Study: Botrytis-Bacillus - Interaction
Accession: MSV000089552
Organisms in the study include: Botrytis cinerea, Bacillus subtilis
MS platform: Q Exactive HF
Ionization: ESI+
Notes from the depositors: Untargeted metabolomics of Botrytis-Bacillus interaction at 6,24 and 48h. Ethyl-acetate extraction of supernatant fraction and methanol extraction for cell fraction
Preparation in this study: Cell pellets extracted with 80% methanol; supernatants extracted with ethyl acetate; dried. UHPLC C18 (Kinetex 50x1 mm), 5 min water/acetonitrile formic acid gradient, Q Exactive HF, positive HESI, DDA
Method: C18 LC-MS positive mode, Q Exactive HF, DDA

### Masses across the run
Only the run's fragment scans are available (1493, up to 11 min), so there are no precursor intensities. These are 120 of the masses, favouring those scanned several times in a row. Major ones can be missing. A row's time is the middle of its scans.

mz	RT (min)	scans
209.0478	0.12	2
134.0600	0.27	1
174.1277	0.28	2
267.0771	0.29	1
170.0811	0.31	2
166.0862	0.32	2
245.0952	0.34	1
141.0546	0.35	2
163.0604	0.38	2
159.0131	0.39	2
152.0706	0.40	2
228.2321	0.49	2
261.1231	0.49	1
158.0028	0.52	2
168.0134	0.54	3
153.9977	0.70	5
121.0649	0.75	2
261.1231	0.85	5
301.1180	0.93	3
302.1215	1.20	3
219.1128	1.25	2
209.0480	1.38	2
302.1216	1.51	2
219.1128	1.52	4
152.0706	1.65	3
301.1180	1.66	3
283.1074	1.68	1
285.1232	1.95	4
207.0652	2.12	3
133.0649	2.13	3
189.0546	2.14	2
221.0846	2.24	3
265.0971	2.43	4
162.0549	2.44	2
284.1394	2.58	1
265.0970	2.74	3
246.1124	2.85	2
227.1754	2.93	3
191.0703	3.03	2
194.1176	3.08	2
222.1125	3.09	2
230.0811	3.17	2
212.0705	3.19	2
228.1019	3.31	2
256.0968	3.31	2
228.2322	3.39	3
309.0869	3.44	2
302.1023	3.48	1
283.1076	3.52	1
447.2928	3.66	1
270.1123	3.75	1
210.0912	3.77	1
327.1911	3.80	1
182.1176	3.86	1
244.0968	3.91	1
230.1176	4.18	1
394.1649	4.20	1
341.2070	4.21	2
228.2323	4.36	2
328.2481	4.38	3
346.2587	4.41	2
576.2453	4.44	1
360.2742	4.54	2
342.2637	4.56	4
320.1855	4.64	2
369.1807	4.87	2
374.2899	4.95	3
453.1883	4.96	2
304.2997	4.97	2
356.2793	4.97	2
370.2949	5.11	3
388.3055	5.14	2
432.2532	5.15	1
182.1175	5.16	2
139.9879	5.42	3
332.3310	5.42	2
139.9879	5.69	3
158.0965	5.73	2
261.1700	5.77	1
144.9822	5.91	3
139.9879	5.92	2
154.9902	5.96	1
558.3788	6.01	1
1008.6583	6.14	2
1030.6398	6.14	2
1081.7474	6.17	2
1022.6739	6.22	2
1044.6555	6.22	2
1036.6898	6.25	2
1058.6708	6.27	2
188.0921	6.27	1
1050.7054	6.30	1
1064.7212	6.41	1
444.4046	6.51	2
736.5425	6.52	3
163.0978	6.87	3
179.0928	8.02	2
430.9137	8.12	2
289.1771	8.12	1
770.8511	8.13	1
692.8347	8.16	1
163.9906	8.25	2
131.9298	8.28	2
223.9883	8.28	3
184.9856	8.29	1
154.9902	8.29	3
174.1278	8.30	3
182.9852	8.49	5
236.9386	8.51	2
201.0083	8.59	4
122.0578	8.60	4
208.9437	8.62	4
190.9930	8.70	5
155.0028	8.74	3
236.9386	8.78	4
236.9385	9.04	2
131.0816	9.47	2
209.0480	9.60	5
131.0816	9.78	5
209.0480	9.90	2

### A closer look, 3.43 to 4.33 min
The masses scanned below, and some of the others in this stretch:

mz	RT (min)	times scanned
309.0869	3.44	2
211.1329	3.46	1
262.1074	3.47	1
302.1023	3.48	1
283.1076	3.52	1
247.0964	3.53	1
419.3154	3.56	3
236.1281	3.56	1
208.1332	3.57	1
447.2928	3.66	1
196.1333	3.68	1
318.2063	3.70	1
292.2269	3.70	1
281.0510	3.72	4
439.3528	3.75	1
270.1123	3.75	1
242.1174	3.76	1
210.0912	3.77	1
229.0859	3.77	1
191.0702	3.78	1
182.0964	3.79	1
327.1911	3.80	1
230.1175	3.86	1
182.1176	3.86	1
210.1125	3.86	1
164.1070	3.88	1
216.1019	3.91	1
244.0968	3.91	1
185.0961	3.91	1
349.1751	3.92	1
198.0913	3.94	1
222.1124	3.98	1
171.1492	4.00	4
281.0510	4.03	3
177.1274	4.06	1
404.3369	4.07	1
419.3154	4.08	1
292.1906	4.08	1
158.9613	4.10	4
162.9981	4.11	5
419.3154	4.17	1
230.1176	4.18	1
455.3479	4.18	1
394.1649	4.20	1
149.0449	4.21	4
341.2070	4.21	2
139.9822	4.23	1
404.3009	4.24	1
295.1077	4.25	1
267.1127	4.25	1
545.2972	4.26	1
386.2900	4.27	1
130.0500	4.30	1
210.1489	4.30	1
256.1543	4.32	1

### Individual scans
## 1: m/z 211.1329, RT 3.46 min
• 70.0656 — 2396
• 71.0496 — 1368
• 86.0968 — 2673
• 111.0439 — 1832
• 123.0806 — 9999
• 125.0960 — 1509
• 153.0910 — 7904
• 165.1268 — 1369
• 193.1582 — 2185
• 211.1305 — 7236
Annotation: Neutral losses: CH2O2 to 165.1268. Low-mass fragments fit 125.0960 C8H13O+, 123.0806 C8H11O+, 111.0439 C6H7O2+, 86.0968 C5H12N+, 71.0496 C4H7O+. No confident formula. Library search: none.

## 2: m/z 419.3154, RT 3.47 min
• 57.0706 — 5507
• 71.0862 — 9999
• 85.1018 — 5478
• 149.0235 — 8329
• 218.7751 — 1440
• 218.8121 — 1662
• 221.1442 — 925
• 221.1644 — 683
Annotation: Likely formula C26H42O4 ([M+H]+, ion C26H43O4+). Confidence 0.96.
Fragment ions:
- 57.0706: C4H9+
- 71.0862: C5H11+
- 85.1018: C6H13+
- 149.0235: C8H5O3+

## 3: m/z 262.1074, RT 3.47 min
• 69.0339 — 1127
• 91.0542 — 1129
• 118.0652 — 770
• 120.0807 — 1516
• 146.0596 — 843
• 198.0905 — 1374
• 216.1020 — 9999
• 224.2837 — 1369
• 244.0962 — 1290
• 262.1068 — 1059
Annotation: The ion is C14H16NO4+. Confidence 1.00.
Candidates for C14H15NO4 [M+H]+, with the chance of each:
- CC1CC(=O)N(C(Cc2ccccc2)C(=O)O)C1=O 23%
- other 77%
Fragment ions:
- 69.0339: C4H5O+
- 91.0542: C7H7+
- 118.0652: C8H8N+
- 120.0807: C8H10N+
- 146.0596: C9H8NO+
- 216.1020: C13H14NO2+ (CH2O2 lost)
- 262.1068: C14H16NO4+ precursor

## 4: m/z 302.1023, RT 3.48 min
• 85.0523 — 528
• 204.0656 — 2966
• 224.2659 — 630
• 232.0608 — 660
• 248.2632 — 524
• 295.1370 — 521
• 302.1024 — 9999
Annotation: Ion formula probably C16H16NO5+. Confidence 0.50.
Fragment ions:
- 204.0656: C11H10NO3+ (C5H6O2 lost)
- 232.0608: C12H10NO4+ (C4H6O lost)
- 302.1024: C16H16NO5+ precursor

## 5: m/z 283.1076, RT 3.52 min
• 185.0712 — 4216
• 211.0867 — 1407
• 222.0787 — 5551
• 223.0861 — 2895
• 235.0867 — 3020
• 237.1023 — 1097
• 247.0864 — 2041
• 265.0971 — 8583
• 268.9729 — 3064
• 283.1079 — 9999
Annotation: Likely formula C16H14N2O3 ([M+H]+, ion C16H15N2O3+). Confidence 0.88.
Candidates, with the chance of each:
- O=C(CO)CCC(=O)c1nccc2c1[nH]c1ccccc12 as [M+H]+ (in silico) 13%
- 3,4,5-trihydroxy-1-(9H-pyrido[3,4-b]indol-1-yl)pentan-1-one, O=C(CC(O)C(O)CO)c1nccc2c1[nH]c1ccccc12 as [M+H-H2O]+ 7%
- OCC(O)C1C=C(O)c2nccc3c4ccccc4n1c23 as [M+H]+ (in silico) 3%
- other 77%
Fragment ions:
- 185.0712: C11H9N2O+ (C5H6O2 lost)
- 211.0867: C13H11N2O+ (C3H4O2 lost)
- 222.0787: C14H10N2O+•
- 223.0861: C14H11N2O+ (C2H4O2 lost)
- 235.0867: C15H11N2O+ (CH4O2 lost)
- 237.1023: C15H13N2O+ (CH2O2 lost)
- 247.0864: C16H11N2O+ (2 H2O lost)
- 265.0971: C16H13N2O2+ (H2O lost)
- 283.1079: C16H15N2O3+ precursor

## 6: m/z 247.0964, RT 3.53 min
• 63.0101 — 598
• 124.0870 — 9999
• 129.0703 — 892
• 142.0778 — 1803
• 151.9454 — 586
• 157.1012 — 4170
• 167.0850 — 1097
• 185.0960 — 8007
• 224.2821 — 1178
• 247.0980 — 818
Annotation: The ion is C14H15O4+. A better scan would help confirm this. Confidence 0.98.
Fragment ions:
- 129.0703: C10H9+
- 142.0778: C11H10+•
- 157.1012: C12H13+ (C2H2O4 lost)
- 167.0850: C13H11+ (CH4O4 lost)
- 185.0960: C13H13O+ (CH2O3 lost)
- 247.0980: C14H15O4+ precursor

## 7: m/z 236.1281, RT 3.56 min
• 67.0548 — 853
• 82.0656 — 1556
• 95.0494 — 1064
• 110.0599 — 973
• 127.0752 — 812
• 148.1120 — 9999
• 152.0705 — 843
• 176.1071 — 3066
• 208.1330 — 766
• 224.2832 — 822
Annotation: Likely formula C13H17NO3 ([M+H]+, ion C13H18NO3+). Confidence 0.85.
Fragment ions:
- 67.0548: C5H7+
- 82.0656: C5H8N+
- 95.0494: C6H7O+
- 110.0599: C6H8NO+
- 127.0752: C7H11O2+
- 148.1120: C10H14N+ (C3H4O3 lost)
- 152.0705: C8H10NO2+ (C5H8O lost)
- 176.1071: C11H14NO+ (C2H4O2 lost)
- 208.1330: C12H18NO2+ (CO lost)

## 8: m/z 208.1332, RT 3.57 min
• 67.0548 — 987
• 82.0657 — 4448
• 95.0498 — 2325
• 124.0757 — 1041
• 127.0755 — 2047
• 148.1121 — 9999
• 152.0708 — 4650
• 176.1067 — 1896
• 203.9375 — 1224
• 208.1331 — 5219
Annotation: The ion is C12H18NO2+. Confidence 0.99.
Fragment ions:
- 67.0548: C5H7+
- 82.0657: C5H8N+
- 95.0498: C6H7O+
- 124.0757: C7H10NO+ (C5H8O lost)
- 127.0755: C7H11O2+ (C5H7N lost)
- 148.1121: C10H14N+ (C2H4O2 lost)
- 152.0708: C8H10NO2+ (C4H8 lost)
- 176.1067: C11H14NO+ (CH4O lost)
- 208.1331: C12H18NO2+ precursor

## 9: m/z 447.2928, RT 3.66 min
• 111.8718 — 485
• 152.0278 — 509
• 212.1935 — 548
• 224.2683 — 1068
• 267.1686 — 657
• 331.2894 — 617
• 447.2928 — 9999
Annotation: Ion formula probably C21H44NaO8+. This ion alone may not settle the call.

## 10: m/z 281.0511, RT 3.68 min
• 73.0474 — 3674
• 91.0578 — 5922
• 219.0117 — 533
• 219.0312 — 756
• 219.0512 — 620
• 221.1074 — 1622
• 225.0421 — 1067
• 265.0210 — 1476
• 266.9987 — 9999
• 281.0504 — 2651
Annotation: Reads as siloxane background ion. Confidence 0.95.

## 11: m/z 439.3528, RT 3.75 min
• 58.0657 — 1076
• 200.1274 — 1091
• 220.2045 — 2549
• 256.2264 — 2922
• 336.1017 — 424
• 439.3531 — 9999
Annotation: Ion formula probably C25H47N2O4+. A better scan would help confirm this.

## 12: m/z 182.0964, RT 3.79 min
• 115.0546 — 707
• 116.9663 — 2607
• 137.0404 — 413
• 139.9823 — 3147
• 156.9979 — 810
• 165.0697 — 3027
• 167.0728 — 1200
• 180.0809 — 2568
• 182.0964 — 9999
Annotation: Likely formula C13H11N ([M+H]+, ion C13H12N+).

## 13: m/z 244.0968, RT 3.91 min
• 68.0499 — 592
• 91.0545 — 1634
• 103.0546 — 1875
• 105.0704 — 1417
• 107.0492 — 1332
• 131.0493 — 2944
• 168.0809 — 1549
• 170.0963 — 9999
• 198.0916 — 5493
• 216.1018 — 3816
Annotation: Likely 2-(2-formylpyrrol-1-yl)-3-phenylpropanoic acid, O=Cc1cccn1C(Cc1ccccc1)C(=O)O (C14H13NO3, [M+H]+). Confidence 0.71.
Candidates for C14H13NO3 [M+H]+, with the chance of each:
- 2-(2-formylpyrrol-1-yl)-3-phenylpropanoic acid, O=Cc1cccn1C(Cc1ccccc1)C(=O)O 71%
- O=C(O)C1=CCC2C(Cc3ccccc3)C(=O)N12 4%
- other 25%
Fragment ions:
- 68.0499: C4H6N+
- 91.0545: C7H7+ benzyl/tropylium
- 103.0546: C8H7+
- 105.0704: C8H9+
- 107.0492: C7H7O+
- 131.0493: C9H7O+
- 168.0809: C12H10N+ (C2H4O3 lost)
- 170.0963: C12H12N+ (C2H2O3 lost)
- 198.0916: C13H12NO+ (CH2O2 lost)
- 216.1018: C13H14NO2+ (CO lost)

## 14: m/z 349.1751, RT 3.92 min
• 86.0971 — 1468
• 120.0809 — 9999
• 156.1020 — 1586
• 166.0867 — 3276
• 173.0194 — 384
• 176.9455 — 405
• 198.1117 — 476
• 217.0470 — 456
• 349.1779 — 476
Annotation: Likely formula C18H24N2O5 ([M+H]+, ion C18H25N2O5+). Confidence 0.89.
Fragment ions:
- 86.0971: C5H12N+
- 120.0809: C8H10N+
- 156.1020: C8H14NO2+
- 166.0867: C9H12NO2+
- 349.1779: C18H25N2O5+ precursor

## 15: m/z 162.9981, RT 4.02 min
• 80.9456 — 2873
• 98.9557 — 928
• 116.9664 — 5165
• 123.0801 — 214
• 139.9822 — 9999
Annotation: Reads as inorganic or metal-containing ion. Confidence 0.80.

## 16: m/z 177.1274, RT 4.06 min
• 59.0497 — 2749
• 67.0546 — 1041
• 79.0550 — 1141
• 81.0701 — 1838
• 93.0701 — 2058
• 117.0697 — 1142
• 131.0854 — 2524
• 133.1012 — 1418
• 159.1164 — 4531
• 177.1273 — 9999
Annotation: Likely formula C12H16O ([M+H]+, ion C12H17O+). Confidence 0.82.
Fragment ions:
- 59.0497: C3H7O+
- 67.0546: C5H7+
- 79.0550: C6H7+ (C6H10O lost)
- 81.0701: C6H9+ (C6H8O lost)
- 93.0701: C7H9+ (C5H8O lost)
- 117.0697: C9H9+ (C3H8O lost)
- 131.0854: C10H11+ (C2H6O lost)
- 133.1012: C10H13+ (C2H4O lost)
- 159.1164: C12H15+ (H2O lost)
- 177.1273: C12H17O+ precursor

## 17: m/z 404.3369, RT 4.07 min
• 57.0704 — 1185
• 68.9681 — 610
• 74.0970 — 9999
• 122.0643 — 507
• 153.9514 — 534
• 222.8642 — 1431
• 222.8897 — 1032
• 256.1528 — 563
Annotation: Ion formula probably C22H46NO5+. A better scan would help confirm this. Confidence 0.87.
Fragment ions:
- 57.0704: C4H9+
- 74.0970: C4H12N+

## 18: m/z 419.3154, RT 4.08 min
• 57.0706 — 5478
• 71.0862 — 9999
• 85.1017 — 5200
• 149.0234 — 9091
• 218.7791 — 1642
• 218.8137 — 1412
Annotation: Likely formula C26H42O4 ([M+H]+, ion C26H43O4+). Confidence 0.97.
Fragment ions:
- 57.0706: C4H9+
- 71.0862: C5H11+
- 85.1017: C6H13+
- 149.0234: C8H5O3+

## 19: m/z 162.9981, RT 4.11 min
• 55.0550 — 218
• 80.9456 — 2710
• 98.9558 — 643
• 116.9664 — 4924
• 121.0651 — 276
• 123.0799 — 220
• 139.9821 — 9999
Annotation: Reads as inorganic or metal-containing ion. Confidence 0.80.

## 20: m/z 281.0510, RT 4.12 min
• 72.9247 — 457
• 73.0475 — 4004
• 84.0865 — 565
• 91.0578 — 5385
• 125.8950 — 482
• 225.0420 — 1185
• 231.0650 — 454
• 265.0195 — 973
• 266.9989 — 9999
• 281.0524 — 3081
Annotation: Reads as siloxane background ion. Confidence 0.95.

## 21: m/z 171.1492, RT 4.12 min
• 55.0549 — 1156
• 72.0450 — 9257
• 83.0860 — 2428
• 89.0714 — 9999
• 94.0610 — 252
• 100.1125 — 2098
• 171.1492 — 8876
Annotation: Likely formula C9H18N2O ([M+H]+, ion C9H19N2O+). Confidence 0.89.
Candidates for C9H18N2O [M+H]+, with the chance of each:
- 3-Cyclohexyl-1,1-dimethylurea, CN(C)C(=O)NC1CCCCC1 28%
- other 72%
Fragment ions:
- 55.0549: C4H7+
- 72.0450: C3H6NO+ (C6H13N lost)
- 83.0860: C6H11+ (C3H8N2O lost)
- 89.0714: C3H9N2O+ (C6H10 lost)
- 100.1125: C6H14N+ (C3H5NO lost)
- 171.1492: C9H19N2O+ precursor

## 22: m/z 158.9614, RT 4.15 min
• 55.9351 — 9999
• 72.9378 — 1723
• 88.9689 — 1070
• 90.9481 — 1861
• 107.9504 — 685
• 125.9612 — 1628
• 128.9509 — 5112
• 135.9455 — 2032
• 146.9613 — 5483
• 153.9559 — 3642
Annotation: Reads as salt cluster ion. Confidence 0.80.

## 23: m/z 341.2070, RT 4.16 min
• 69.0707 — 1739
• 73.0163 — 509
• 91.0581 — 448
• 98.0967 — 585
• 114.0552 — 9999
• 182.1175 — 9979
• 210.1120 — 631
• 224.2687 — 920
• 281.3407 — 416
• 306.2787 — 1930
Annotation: Likely formula C17H28N2O5 ([M+H]+, ion C17H29N2O5+). Confidence 0.88. Likely class: Carboxylic acids and derivatives.
Fragment ions:
- 69.0707: C5H9+
- 98.0967: C6H12N+
- 114.0552: C5H8NO2+
- 182.1175: C10H16NO2+
- 210.1120: C11H16NO3+

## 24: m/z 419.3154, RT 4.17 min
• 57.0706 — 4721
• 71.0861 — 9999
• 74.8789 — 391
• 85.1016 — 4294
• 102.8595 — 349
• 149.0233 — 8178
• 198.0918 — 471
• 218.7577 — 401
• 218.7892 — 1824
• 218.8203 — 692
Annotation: Likely formula C26H42O4 ([M+H]+, ion C26H43O4+). Confidence 0.96.
Fragment ions:
- 57.0706: C4H9+
- 71.0861: C5H11+
- 85.1016: C6H13+
- 149.0233: C8H5O3+

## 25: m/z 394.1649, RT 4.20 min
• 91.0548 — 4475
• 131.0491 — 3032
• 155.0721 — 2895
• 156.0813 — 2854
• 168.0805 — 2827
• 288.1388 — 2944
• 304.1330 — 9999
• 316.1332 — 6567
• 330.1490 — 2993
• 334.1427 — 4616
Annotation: Likely formula C23H23NO5 ([M+H]+, ion C23H24NO5+). Confidence 0.75.
Fragment ions:
- 91.0548: C7H7+
- 131.0491: C9H7O+
- 156.0813: C11H10N+
- 168.0805: C12H10N+
- 288.1388: C20H18NO+
- 304.1330: C20H18NO2+ (C3H6O3 lost)
- 316.1332: C21H18NO2+ (C2H6O3 lost)
- 330.1490: C22H20NO2+ (CH2O2 + H2O lost)

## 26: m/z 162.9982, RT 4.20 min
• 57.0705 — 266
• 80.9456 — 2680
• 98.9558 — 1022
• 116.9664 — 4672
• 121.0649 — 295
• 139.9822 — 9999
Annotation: Reads as inorganic or metal-containing ion. Confidence 0.80.

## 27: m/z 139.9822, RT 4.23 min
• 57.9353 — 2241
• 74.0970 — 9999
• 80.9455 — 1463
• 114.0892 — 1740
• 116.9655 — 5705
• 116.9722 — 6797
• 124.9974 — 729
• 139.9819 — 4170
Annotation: Reads as inorganic or metal-containing ion. Confidence 0.80.

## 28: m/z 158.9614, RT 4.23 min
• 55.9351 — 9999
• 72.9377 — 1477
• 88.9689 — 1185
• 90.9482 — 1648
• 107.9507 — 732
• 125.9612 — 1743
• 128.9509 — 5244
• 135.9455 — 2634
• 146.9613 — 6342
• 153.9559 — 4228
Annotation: Reads as salt cluster ion. Confidence 0.80.

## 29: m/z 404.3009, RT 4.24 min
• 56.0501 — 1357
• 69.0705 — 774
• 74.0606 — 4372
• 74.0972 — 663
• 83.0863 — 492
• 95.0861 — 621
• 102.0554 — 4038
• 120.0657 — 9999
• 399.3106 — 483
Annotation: Likely formula C21H41NO6 ([M+H]+, ion C21H42NO6+). Confidence 0.96.
Fragment ions:
- 56.0501: C3H6N+
- 69.0705: C5H9+
- 74.0606: C3H8NO+
- 74.0972: C4H12N+
- 83.0863: C6H11+
- 95.0861: C7H11+
- 102.0554: C4H8NO2+
- 120.0657: C4H10NO3+

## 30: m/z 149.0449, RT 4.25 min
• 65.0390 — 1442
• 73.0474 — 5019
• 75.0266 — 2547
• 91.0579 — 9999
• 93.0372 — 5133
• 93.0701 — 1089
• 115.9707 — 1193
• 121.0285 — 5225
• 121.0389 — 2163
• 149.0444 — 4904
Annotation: No confident formula. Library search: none.

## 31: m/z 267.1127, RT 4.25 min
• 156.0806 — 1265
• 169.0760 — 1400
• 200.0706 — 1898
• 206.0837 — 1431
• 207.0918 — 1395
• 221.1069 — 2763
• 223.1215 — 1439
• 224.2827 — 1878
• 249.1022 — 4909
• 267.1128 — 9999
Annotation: Likely formula C16H14N2O2 ([M+H]+, ion C16H15N2O2+). Confidence 0.78.
Candidates for C16H14N2O2 [M+H]+, with the chance of each:
- O=C(O)C1=CN2C(=CC1)c1ccccc1C1CC=CN12 14%
- CC(=CC1C2Nc3cccc4cccc(c34)N12)C(=O)O 4%
- other 82%
Fragment ions:
- 156.0806: C11H10N+
- 169.0760: C11H9N2+ (C5H6O2 lost)
- 200.0706: C12H10NO2+ (C4H5N lost)
- 206.0837: C14H10N2+•
- 207.0918: C14H11N2+ (C2H4O2 lost)
- 221.1069: C15H13N2+ (CH2O2 lost)
- 249.1022: C16H13N2O+ (H2O lost)
- 267.1128: C16H15N2O2+ precursor

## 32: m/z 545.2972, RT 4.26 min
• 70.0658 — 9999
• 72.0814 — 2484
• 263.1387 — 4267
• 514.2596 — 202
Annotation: Ion formula probably C28H41N4O7+. Confidence 0.86.
Fragment ions:
- 70.0658: C4H8N+
- 72.0814: C4H10N+
- 263.1387: C14H19N2O3+

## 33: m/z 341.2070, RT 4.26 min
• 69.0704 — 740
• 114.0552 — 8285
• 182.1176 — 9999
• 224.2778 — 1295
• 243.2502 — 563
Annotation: Likely formula C17H28N2O5 ([M+H]+, ion C17H29N2O5+). Confidence 0.83. Likely class: Carboxylic acids and derivatives. A better scan would help confirm this.
Fragment ions:
- 69.0704: C5H9+
- 114.0552: C5H8NO2+
- 182.1176: C10H16NO2+

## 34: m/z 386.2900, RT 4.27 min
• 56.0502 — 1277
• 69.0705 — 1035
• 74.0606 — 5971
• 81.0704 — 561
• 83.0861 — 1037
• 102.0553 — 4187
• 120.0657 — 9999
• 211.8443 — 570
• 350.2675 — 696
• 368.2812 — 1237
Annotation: Elutes with scan 29, and together they fit one molecule, C21H41NO6, as [M+H]+ there and [M+H-H2O]+ here. The ion is then C21H40NO5+.
Fragment ions:
- 56.0502: C3H6N+
- 69.0705: C5H9+
- 74.0606: C3H8NO+
- 81.0704: C6H9+
- 83.0861: C6H11+
- 102.0553: C4H8NO2+
- 120.0657: C4H10NO3+
- 368.2812: C21H38NO4+ (H2O lost)

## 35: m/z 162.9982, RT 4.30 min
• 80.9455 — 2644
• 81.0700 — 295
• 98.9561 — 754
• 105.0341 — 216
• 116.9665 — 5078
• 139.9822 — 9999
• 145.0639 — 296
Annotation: Reads as inorganic or metal-containing ion. Confidence 0.80.

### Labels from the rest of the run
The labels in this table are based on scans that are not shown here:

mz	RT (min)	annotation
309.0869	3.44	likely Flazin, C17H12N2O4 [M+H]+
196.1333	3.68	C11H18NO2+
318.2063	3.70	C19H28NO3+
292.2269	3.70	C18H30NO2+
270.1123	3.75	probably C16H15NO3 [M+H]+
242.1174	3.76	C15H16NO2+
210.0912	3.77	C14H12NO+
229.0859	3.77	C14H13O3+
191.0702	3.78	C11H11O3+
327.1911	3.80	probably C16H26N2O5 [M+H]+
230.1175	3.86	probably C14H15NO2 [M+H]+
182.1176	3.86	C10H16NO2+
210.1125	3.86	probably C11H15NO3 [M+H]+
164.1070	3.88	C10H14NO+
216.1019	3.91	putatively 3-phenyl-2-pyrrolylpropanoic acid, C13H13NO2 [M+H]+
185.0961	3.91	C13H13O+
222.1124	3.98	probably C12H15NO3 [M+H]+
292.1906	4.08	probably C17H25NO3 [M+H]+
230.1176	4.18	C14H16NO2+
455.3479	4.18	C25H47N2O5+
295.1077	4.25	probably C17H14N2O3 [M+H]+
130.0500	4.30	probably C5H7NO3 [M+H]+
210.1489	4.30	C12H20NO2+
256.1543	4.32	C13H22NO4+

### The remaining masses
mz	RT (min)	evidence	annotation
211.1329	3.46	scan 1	unknown
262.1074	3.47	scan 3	C14H16NO4+
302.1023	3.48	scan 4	tentatively C16H16NO5+
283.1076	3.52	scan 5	probably C16H14N2O3 [M+H]+
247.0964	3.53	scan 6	probably C14H15O4+
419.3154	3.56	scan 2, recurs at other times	probably C26H42O4 [M+H]+ (perhaps background, or a peak's tail)
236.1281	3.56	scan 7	probably C13H17NO3 [M+H]+
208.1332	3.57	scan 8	C12H18NO2+
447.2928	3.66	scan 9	tentatively C21H44NaO8+
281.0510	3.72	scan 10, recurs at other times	probably a siloxane background ion (perhaps background, or a peak's tail)
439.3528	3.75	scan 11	tentatively C25H47N2O4+
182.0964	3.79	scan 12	probably C13H11N [M+H]+
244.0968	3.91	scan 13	likely 2-(2-formylpyrrol-1-yl)-3-phenylpropanoic acid, C14H13NO3 [M+H]+
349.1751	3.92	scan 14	probably C18H24N2O5 [M+H]+
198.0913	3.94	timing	probably [M+H-H2O]+ of the molecule that gives 216.1019 (putatively 3-phenyl-2-pyrrolylpropanoic acid)
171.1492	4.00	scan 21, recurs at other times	probably C9H18N2O [M+H]+ (perhaps background, or a peak's tail)
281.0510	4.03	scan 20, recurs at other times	probably a siloxane background ion (perhaps background, or a peak's tail)
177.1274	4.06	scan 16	probably C12H16O [M+H]+
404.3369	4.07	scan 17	tentatively C22H46NO5+
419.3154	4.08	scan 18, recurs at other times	probably C26H42O4 [M+H]+ (perhaps background, or a peak's tail)
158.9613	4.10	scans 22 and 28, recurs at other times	probably a salt cluster ion (perhaps background, or a peak's tail)
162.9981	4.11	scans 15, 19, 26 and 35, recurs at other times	probably an inorganic or metal-containing ion (perhaps background, or a peak's tail)
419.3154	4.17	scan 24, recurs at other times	probably C26H42O4 [M+H]+ (perhaps background, or a peak's tail)
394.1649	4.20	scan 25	probably C23H23NO5 [M+H]+
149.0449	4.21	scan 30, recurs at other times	unknown (perhaps background, or a peak's tail)
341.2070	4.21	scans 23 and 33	probably C17H28N2O5 [M+H]+
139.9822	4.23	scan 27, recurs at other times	probably an inorganic or metal-containing ion (perhaps background, or a peak's tail)
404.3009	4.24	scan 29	probably C21H41NO6 [M+H]+
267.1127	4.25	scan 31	probably C16H14N2O2 [M+H]+
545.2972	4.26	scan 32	tentatively C28H41N4O7+
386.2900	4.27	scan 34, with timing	probably [M+H-H2O]+ of the molecule that gives 404.3009 (C21H41NO6)

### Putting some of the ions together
- At 3.91 min, 2 masses probably come from one molecule, putatively 3-phenyl-2-pyrrolylpropanoic acid (C13H13NO2): 216.1019 [M+H]+ and 198.0913 [M+H-H2O]+.
- At 4.24 min, 2 masses probably come from one molecule, C21H41NO6: 404.3009 [M+H]+ and 386.2900 [M+H-H2O]+.